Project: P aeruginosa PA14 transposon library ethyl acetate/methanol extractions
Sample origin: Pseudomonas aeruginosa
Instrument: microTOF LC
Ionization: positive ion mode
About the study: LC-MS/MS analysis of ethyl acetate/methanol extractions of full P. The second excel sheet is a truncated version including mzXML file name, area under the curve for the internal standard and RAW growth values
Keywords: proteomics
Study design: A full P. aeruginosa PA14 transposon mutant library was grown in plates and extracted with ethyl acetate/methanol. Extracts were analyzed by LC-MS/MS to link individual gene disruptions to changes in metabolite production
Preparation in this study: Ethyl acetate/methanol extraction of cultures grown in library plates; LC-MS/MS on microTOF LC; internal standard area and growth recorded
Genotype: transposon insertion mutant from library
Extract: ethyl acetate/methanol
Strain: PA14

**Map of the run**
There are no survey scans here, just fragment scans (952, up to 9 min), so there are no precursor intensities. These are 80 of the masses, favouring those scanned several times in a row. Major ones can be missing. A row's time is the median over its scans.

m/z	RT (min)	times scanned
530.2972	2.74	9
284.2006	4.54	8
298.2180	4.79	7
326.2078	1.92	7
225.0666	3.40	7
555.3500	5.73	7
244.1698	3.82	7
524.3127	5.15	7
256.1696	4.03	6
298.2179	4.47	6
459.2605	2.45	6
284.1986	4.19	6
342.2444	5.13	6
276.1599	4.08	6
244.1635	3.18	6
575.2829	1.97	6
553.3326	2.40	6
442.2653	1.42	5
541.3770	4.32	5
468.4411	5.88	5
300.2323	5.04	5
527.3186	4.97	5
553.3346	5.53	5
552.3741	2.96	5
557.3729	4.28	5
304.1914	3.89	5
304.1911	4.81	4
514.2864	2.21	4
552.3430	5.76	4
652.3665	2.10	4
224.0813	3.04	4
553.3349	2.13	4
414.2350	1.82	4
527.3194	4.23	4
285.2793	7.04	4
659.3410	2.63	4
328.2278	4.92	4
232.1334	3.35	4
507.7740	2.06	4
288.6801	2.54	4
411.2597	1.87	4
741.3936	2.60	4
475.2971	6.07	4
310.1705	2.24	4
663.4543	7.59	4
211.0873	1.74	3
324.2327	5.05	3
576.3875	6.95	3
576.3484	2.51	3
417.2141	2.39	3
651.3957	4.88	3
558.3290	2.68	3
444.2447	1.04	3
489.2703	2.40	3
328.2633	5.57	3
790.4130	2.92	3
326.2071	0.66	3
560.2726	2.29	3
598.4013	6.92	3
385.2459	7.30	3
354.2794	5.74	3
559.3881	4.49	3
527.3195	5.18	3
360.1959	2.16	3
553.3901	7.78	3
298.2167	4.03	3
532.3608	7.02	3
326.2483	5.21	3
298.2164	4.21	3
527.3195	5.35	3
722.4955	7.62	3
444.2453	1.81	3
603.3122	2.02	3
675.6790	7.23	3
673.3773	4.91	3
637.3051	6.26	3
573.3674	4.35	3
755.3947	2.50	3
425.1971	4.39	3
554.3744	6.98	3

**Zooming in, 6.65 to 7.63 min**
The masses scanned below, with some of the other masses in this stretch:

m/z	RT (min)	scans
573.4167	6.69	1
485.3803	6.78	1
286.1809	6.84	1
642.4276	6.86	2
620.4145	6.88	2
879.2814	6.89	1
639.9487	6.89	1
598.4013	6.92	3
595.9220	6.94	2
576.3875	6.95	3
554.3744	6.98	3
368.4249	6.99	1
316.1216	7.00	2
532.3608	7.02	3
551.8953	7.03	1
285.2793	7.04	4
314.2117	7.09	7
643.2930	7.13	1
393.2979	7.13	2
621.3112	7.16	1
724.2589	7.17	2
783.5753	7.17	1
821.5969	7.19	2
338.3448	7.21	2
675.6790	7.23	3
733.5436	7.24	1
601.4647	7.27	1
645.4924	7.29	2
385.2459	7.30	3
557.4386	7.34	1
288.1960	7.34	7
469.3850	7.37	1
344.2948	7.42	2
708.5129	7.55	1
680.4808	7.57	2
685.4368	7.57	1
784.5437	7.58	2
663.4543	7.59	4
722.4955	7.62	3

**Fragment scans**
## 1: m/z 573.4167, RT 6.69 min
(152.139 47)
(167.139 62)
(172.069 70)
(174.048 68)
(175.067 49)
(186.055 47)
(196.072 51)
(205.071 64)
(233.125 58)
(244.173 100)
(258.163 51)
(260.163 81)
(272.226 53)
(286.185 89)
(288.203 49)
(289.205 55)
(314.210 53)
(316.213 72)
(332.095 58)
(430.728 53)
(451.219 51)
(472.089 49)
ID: Best ion formula, uncertain: C33H58NaO6+. Another ion of the same compound would help confirm this.

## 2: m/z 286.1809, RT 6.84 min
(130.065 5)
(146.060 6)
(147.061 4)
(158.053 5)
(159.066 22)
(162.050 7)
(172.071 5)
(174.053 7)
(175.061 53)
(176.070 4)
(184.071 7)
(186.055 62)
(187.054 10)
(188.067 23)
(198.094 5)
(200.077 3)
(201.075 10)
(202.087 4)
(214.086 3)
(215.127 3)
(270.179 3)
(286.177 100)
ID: Likely formula C18H23NO2 ([M+H]+, ion C18H24NO2+). (p = 0.85).
Peak assignments:
  m/z 130.065 C9H8N+ loss of C9H16O2
  m/z 146.060 C9H8NO+ loss of C9H16O
  m/z 176.070 C10H10NO2+ loss of C8H14
  m/z 186.055 C11H8NO2+ loss of C7H16
  m/z 198.094 C13H12NO+ loss of C5H12O
  m/z 202.087 C12H12NO2+ loss of C6H12
  m/z 214.086 C13H12NO2+ loss of C5H12
  m/z 286.177 precursor
Chance of each structure for C18H23NO2 [M+H]+:
  CCCCCC=CCc1c(C)c(O)c2ccccc2[n+]1[O-], p=0.35
  1-hydroxy-2-(non-1-en-1-yl)quinolin-4-one, CCCCCCCC=Cc1cc(=O)c2ccccc2n1O, p=0.08
  1-hydroxy-2-[(E)-non-2-enyl]quinolin-4-one, CCCCCCC=CCc1cc(=O)c2ccccc2n1O, p=0.04
  none of these, p=0.53

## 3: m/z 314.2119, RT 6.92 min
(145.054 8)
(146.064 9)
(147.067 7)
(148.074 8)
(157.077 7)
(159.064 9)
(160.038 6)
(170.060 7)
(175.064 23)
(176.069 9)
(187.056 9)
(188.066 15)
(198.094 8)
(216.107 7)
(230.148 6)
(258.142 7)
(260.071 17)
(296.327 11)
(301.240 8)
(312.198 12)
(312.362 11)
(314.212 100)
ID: Best ion formula, uncertain: C20H28NO2+.

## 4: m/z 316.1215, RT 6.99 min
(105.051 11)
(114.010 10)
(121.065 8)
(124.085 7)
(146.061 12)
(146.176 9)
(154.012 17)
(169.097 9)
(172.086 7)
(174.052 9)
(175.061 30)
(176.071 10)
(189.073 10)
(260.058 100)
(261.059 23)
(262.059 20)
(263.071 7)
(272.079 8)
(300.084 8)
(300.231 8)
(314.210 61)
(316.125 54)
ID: Tentatively Bumetrizole, Cc1cc(-n2nc3ccc(Cl)cc3n2)c(O)c(C(C)(C)C)c1 (C17H18ClN3O, [M+H]+).

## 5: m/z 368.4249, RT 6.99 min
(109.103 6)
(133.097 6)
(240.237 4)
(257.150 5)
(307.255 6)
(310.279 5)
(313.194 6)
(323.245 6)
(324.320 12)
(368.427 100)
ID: Best ion formula, uncertain: C25H54N+. A better scan would help confirm this.

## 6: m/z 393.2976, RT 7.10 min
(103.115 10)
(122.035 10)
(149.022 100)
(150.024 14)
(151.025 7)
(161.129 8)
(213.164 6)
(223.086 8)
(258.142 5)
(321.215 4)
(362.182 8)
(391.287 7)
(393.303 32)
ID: Best ion formula, uncertain: C22H42NaO4+. A better scan would help confirm this.

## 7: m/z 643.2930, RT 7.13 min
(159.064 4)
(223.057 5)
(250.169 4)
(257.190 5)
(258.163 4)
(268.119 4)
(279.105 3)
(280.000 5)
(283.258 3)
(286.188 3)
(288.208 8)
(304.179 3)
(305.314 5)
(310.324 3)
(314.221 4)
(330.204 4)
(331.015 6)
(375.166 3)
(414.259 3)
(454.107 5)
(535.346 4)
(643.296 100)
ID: Likely formula C33H50O7P2 ([M+Na]+, ion C33H50NaO7P2+). Another ion of the same compound would help confirm this. (p = 0.86)

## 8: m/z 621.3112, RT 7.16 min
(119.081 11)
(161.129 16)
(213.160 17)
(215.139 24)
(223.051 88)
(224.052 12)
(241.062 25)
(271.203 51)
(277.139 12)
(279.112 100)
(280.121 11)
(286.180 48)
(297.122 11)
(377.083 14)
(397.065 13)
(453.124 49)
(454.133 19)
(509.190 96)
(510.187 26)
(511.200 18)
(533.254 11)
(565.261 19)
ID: Appears at about the same time as scan 7, and together they fit one molecule, C33H50O7P2, as [M+Na]+ there and [M+H]+ here. So this ion is probably C33H51O7P2+.
Peak assignments:
  m/z 241.062 C11H14O4P+
  m/z 271.203 C19H27O+
  m/z 297.122 C15H22O4P+
  m/z 397.065 C17H19O7P2+
  m/z 453.124 C21H27O7P2+ loss of C12H24
  m/z 509.190 C25H35O7P2+ loss of C8H16
  m/z 511.200 C25H37O7P2+ loss of C8H14
  m/z 533.254 C29H43O5P2+ loss of C4H8O2
Chance of each structure for C33H50O7P2 [M+H]+:
  CC(C)(C)c1ccc(OP2OCC3(CO2)COP(=O)(Oc2ccc(C(C)(C)C)cc2C(C)(C)C)OC3)c(C(C)(C)C)c1, p=0.10
  none of these, p=0.90

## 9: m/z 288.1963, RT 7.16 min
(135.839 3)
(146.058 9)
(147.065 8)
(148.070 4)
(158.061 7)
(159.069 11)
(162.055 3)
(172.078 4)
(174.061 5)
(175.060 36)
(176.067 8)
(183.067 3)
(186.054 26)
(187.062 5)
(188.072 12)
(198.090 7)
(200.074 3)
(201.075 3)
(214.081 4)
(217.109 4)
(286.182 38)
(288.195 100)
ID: Composition C18H26NO2+; not identified further.

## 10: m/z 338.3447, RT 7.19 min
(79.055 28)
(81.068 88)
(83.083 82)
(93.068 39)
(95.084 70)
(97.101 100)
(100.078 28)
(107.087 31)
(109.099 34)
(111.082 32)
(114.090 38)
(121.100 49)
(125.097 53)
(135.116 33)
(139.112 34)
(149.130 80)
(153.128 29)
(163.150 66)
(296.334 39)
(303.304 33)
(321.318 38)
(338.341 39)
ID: Likely formula C22H43NO ([M+H]+, ion C22H44NO+). (p = 0.92).
Peak assignments:
  m/z 79.055 C6H7+
  m/z 93.068 C7H9+
  m/z 95.084 C7H11+
  m/z 97.101 C7H13+
  m/z 107.087 C8H11+
  m/z 109.099 C8H13+
  m/z 111.082 C7H11O+
  m/z 114.090 C6H12NO+
  m/z 121.100 C9H13+
  m/z 125.097 C8H13O+
  m/z 135.116 C10H15+
  m/z 139.112 C9H15O+ loss of C13H29N
  m/z 153.128 C10H17O+ loss of C12H27N
  m/z 163.150 C12H19+
  m/z 296.334 C20H42N+ loss of C2H2O
  m/z 303.304 C22H39+ loss of H2O + NH3
  m/z 321.318 C22H41O+ loss of NH3
  m/z 338.341 precursor

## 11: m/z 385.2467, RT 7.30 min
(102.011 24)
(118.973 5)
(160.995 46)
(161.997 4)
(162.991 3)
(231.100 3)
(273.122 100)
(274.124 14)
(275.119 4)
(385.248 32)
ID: Likely formula C19H36N4S2 ([M+H]+, ion C19H37N4S2+). (p = 0.83).
Peak assignments:
  m/z 118.973 C2H3N2S2+
  m/z 273.122 C11H21N4S2+ loss of C8H16
  m/z 385.248 precursor
Chance of each structure for C19H36N4S2 [M+H]+:
  4,6-bis(octylsulfanyl)-1,3,5-triazin-2-amine, CCCCCCCCSc1nc(N)nc(SCCCCCCCC)n1, p=0.23
  6-(dioctylamino)-1H-1,3,5-triazine-2,4-dithione, CCCCCCCCN(CCCCCCCC)c1nc(=S)[nH]c(=S)[nH]1, p=0.09
  CCCCC(CC)CSc1nc(N)nc(SCC(CC)CCCC)n1 (in silico), p=0.07
  6-[bis(2-ethylhexyl)amino]-1H-1,3,5-triazine-2,4-dithione, CCCCC(CC)CN(CC(CC)CCCC)c1nc(=S)[nH]c(=S)[nH]1, p=0.03
  none of these, p=0.58

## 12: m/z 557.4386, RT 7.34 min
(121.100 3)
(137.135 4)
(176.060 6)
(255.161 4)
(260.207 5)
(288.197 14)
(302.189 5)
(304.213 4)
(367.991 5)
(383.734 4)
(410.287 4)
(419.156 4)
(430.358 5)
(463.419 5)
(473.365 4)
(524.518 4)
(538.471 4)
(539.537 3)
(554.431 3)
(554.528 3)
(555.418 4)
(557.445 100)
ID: Best ion formula, uncertain: C30H62NaO7+. Another ion of the same compound would help confirm this.

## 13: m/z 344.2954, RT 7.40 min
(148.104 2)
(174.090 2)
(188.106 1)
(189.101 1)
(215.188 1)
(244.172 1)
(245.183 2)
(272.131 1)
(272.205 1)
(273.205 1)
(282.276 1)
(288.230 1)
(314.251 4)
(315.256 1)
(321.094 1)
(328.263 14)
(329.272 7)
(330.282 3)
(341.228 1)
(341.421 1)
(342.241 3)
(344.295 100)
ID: Best ion formula, uncertain: C23H38NO+. (p = 0.64).
Peak assignments:
  m/z 174.090 C11H12NO+ loss of C12H26
  m/z 188.106 C12H14NO+ loss of C11H24
  m/z 288.230 C19H30NO+ loss of C4H8
  m/z 314.251 C21H32NO+ loss of C2H6
  m/z 328.263 C22H34NO+ loss of CH4
  m/z 330.282 C22H36NO+ loss of CH2
  m/z 344.295 precursor

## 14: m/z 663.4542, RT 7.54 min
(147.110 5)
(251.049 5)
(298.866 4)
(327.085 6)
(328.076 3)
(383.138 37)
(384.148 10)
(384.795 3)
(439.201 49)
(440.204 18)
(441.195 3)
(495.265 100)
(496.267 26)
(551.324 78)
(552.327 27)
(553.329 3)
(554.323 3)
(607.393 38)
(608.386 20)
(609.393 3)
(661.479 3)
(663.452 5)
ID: Tentatively Tris(2,4-di-tert-butylphenyl)phosphate, CC(C)(C)c1ccc(OP(=O)(Oc2ccc(C(C)(C)C)cc2C(C)(C)C)Oc2ccc(C(C)(C)C)cc2C(C)(C)C)c(C(C)(C)C)c1 (C42H63O4P, [M+H]+). (p = 0.63).
Peak assignments:
  m/z 383.138 C22H24O4P+
  m/z 439.201 C26H32O4P+
  m/z 495.265 C30H40O4P+ loss of C12H24
  m/z 551.324 C34H48O4P+ loss of C8H16
  m/z 607.393 C38H56O4P+ loss of C4H8
  m/z 663.452 precursor
Chance of each structure for C42H63O4P [M+H]+:
  Tris(2,4-di-tert-butylphenyl)phosphate, CC(C)(C)c1ccc(OP(=O)(Oc2ccc(C(C)(C)C)cc2C(C)(C)C)Oc2ccc(C(C)(C)C)cc2C(C)(C)C)c(C(C)(C)C)c1, p=0.63
  none of these, p=0.37

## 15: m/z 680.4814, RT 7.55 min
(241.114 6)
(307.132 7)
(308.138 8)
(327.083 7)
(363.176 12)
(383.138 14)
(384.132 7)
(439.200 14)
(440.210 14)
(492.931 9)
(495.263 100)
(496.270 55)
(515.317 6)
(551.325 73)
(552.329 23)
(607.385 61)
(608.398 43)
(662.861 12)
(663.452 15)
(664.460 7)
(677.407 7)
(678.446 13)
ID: Elutes with scan 14, and the two masses fit one molecule, C42H63O4P, as [M+H]+ there and [M+NH4]+ here. Likely Tris(2,4-di-tert-butylphenyl)phosphate, CC(C)(C)c1ccc(OP(=O)(Oc2ccc(C(C)(C)C)cc2C(C)(C)C)Oc2ccc(C(C)(C)C)cc2C(C)(C)C)c(C(C)(C)C)c1 (C42H63O4P, [M+NH4]+). (p = 0.77).
Peak assignments:
  m/z 308.138 C16H23NO3P+
  m/z 383.138 C22H24O4P+
  m/z 384.132 C21H23NO4P+
  m/z 439.200 C26H32O4P+
  m/z 495.263 C30H40O4P+ loss of C12H27N
  m/z 551.325 C34H48O4P+ loss of C8H19N
  m/z 607.385 C38H56O4P+ loss of C4H11N
  m/z 663.452 C42H64O4P+ loss of NH3
Chance of each structure for C42H63O4P [M+NH4]+:
  Tris(2,4-di-tert-butylphenyl)phosphate, CC(C)(C)c1ccc(OP(=O)(Oc2ccc(C(C)(C)C)cc2C(C)(C)C)Oc2ccc(C(C)(C)C)cc2C(C)(C)C)c(C(C)(C)C)c1, p=0.77
  none of these, p=0.23

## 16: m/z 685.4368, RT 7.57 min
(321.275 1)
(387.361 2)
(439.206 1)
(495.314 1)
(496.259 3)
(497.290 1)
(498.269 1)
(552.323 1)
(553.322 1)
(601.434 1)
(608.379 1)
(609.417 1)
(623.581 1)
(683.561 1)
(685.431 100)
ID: Comes out with scan 15, and the two masses fit one molecule, C42H63O4P, as [M+NH4]+ there and [M+Na]+ here. That would make the ion C42H63NaO4P+.
Peak assignments:
  m/z 439.206 C26H32O4P+
  m/z 685.431 precursor

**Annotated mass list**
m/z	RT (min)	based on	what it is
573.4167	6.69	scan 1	tentatively C33H58NaO6+
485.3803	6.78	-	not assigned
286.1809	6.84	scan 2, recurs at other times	probably C18H23NO2 [M+H]+ (perhaps background, or a peak's tail)
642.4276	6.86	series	likely an ethoxylated polymer, one of a series with steps of C2H4O
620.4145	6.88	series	likely an ethoxylated polymer, one of a series with steps of C2H4O
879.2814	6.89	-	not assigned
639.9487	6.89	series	likely an ethoxylated polymer, one of a series with steps of C2H4O
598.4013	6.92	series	likely an ethoxylated polymer, one of a series with steps of C2H4O
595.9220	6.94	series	likely an ethoxylated polymer, one of a series with steps of C2H4O
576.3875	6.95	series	likely an ethoxylated polymer, one of a series with steps of C2H4O
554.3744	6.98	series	likely an ethoxylated polymer, one of a series with steps of C2H4O
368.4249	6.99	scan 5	tentatively C25H54N+
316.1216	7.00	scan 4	tentatively Bumetrizole, C17H18ClN3O [M+H]+, usually a lab contaminant
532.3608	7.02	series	likely an ethoxylated polymer, one of a series with steps of C2H4O
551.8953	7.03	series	likely an ethoxylated polymer, one of a series with steps of C2H4O
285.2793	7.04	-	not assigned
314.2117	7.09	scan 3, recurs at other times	tentatively C20H28NO2+ (perhaps background, or a peak's tail)
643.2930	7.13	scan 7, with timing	probably [M+Na]+ of the molecule that gives 621.3112 (C33H50O7P2)
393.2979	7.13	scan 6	tentatively C22H42NaO4+
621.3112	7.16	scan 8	probably C33H50O7P2 [M+H]+
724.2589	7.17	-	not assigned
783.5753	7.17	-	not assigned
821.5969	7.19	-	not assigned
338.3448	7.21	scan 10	probably C22H43NO [M+H]+
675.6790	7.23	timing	probably [2M+H]+ of the molecule that gives 338.3448 (C22H43NO)
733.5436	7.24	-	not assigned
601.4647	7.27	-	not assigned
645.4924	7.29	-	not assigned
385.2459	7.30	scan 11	probably C19H36N4S2 [M+H]+
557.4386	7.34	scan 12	tentatively C30H62NaO7+
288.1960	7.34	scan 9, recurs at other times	probably C18H26NO2+ (perhaps background, or a peak's tail)
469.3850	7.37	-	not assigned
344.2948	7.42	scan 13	tentatively C23H38NO+
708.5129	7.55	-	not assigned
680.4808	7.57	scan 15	likely Tris(2,4-di-tert-butylphenyl)phosphate, C42H63O4P [M+NH4]+, usually a lab contaminant
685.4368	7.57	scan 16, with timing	probably [M+Na]+ of the molecule that gives 680.4808 (likely Tris(2,4-di-tert-butylphenyl)phosphate), usually a lab contaminant
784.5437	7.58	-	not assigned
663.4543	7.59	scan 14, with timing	probably [M+H]+ of the molecule that gives 680.4808 (likely Tris(2,4-di-tert-butylphenyl)phosphate), usually a lab contaminant
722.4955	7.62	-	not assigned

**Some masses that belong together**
- At 7.16 min, 2 masses probably come from one molecule, C33H50O7P2: 621.3112 [M+H]+ and 643.2930 [M+Na]+.
- At 7.21 min, 2 masses probably come from one molecule, C22H43NO: 338.3448 [M+H]+ and 675.6790 [2M+H]+.
- At 7.57 min, 3 masses probably come from one molecule, likely Tris(2,4-di-tert-butylphenyl)phosphate (C42H63O4P), usually a lab contaminant: 680.4808 [M+NH4]+, 663.4543 [M+H]+ and 685.4368 [M+Na]+.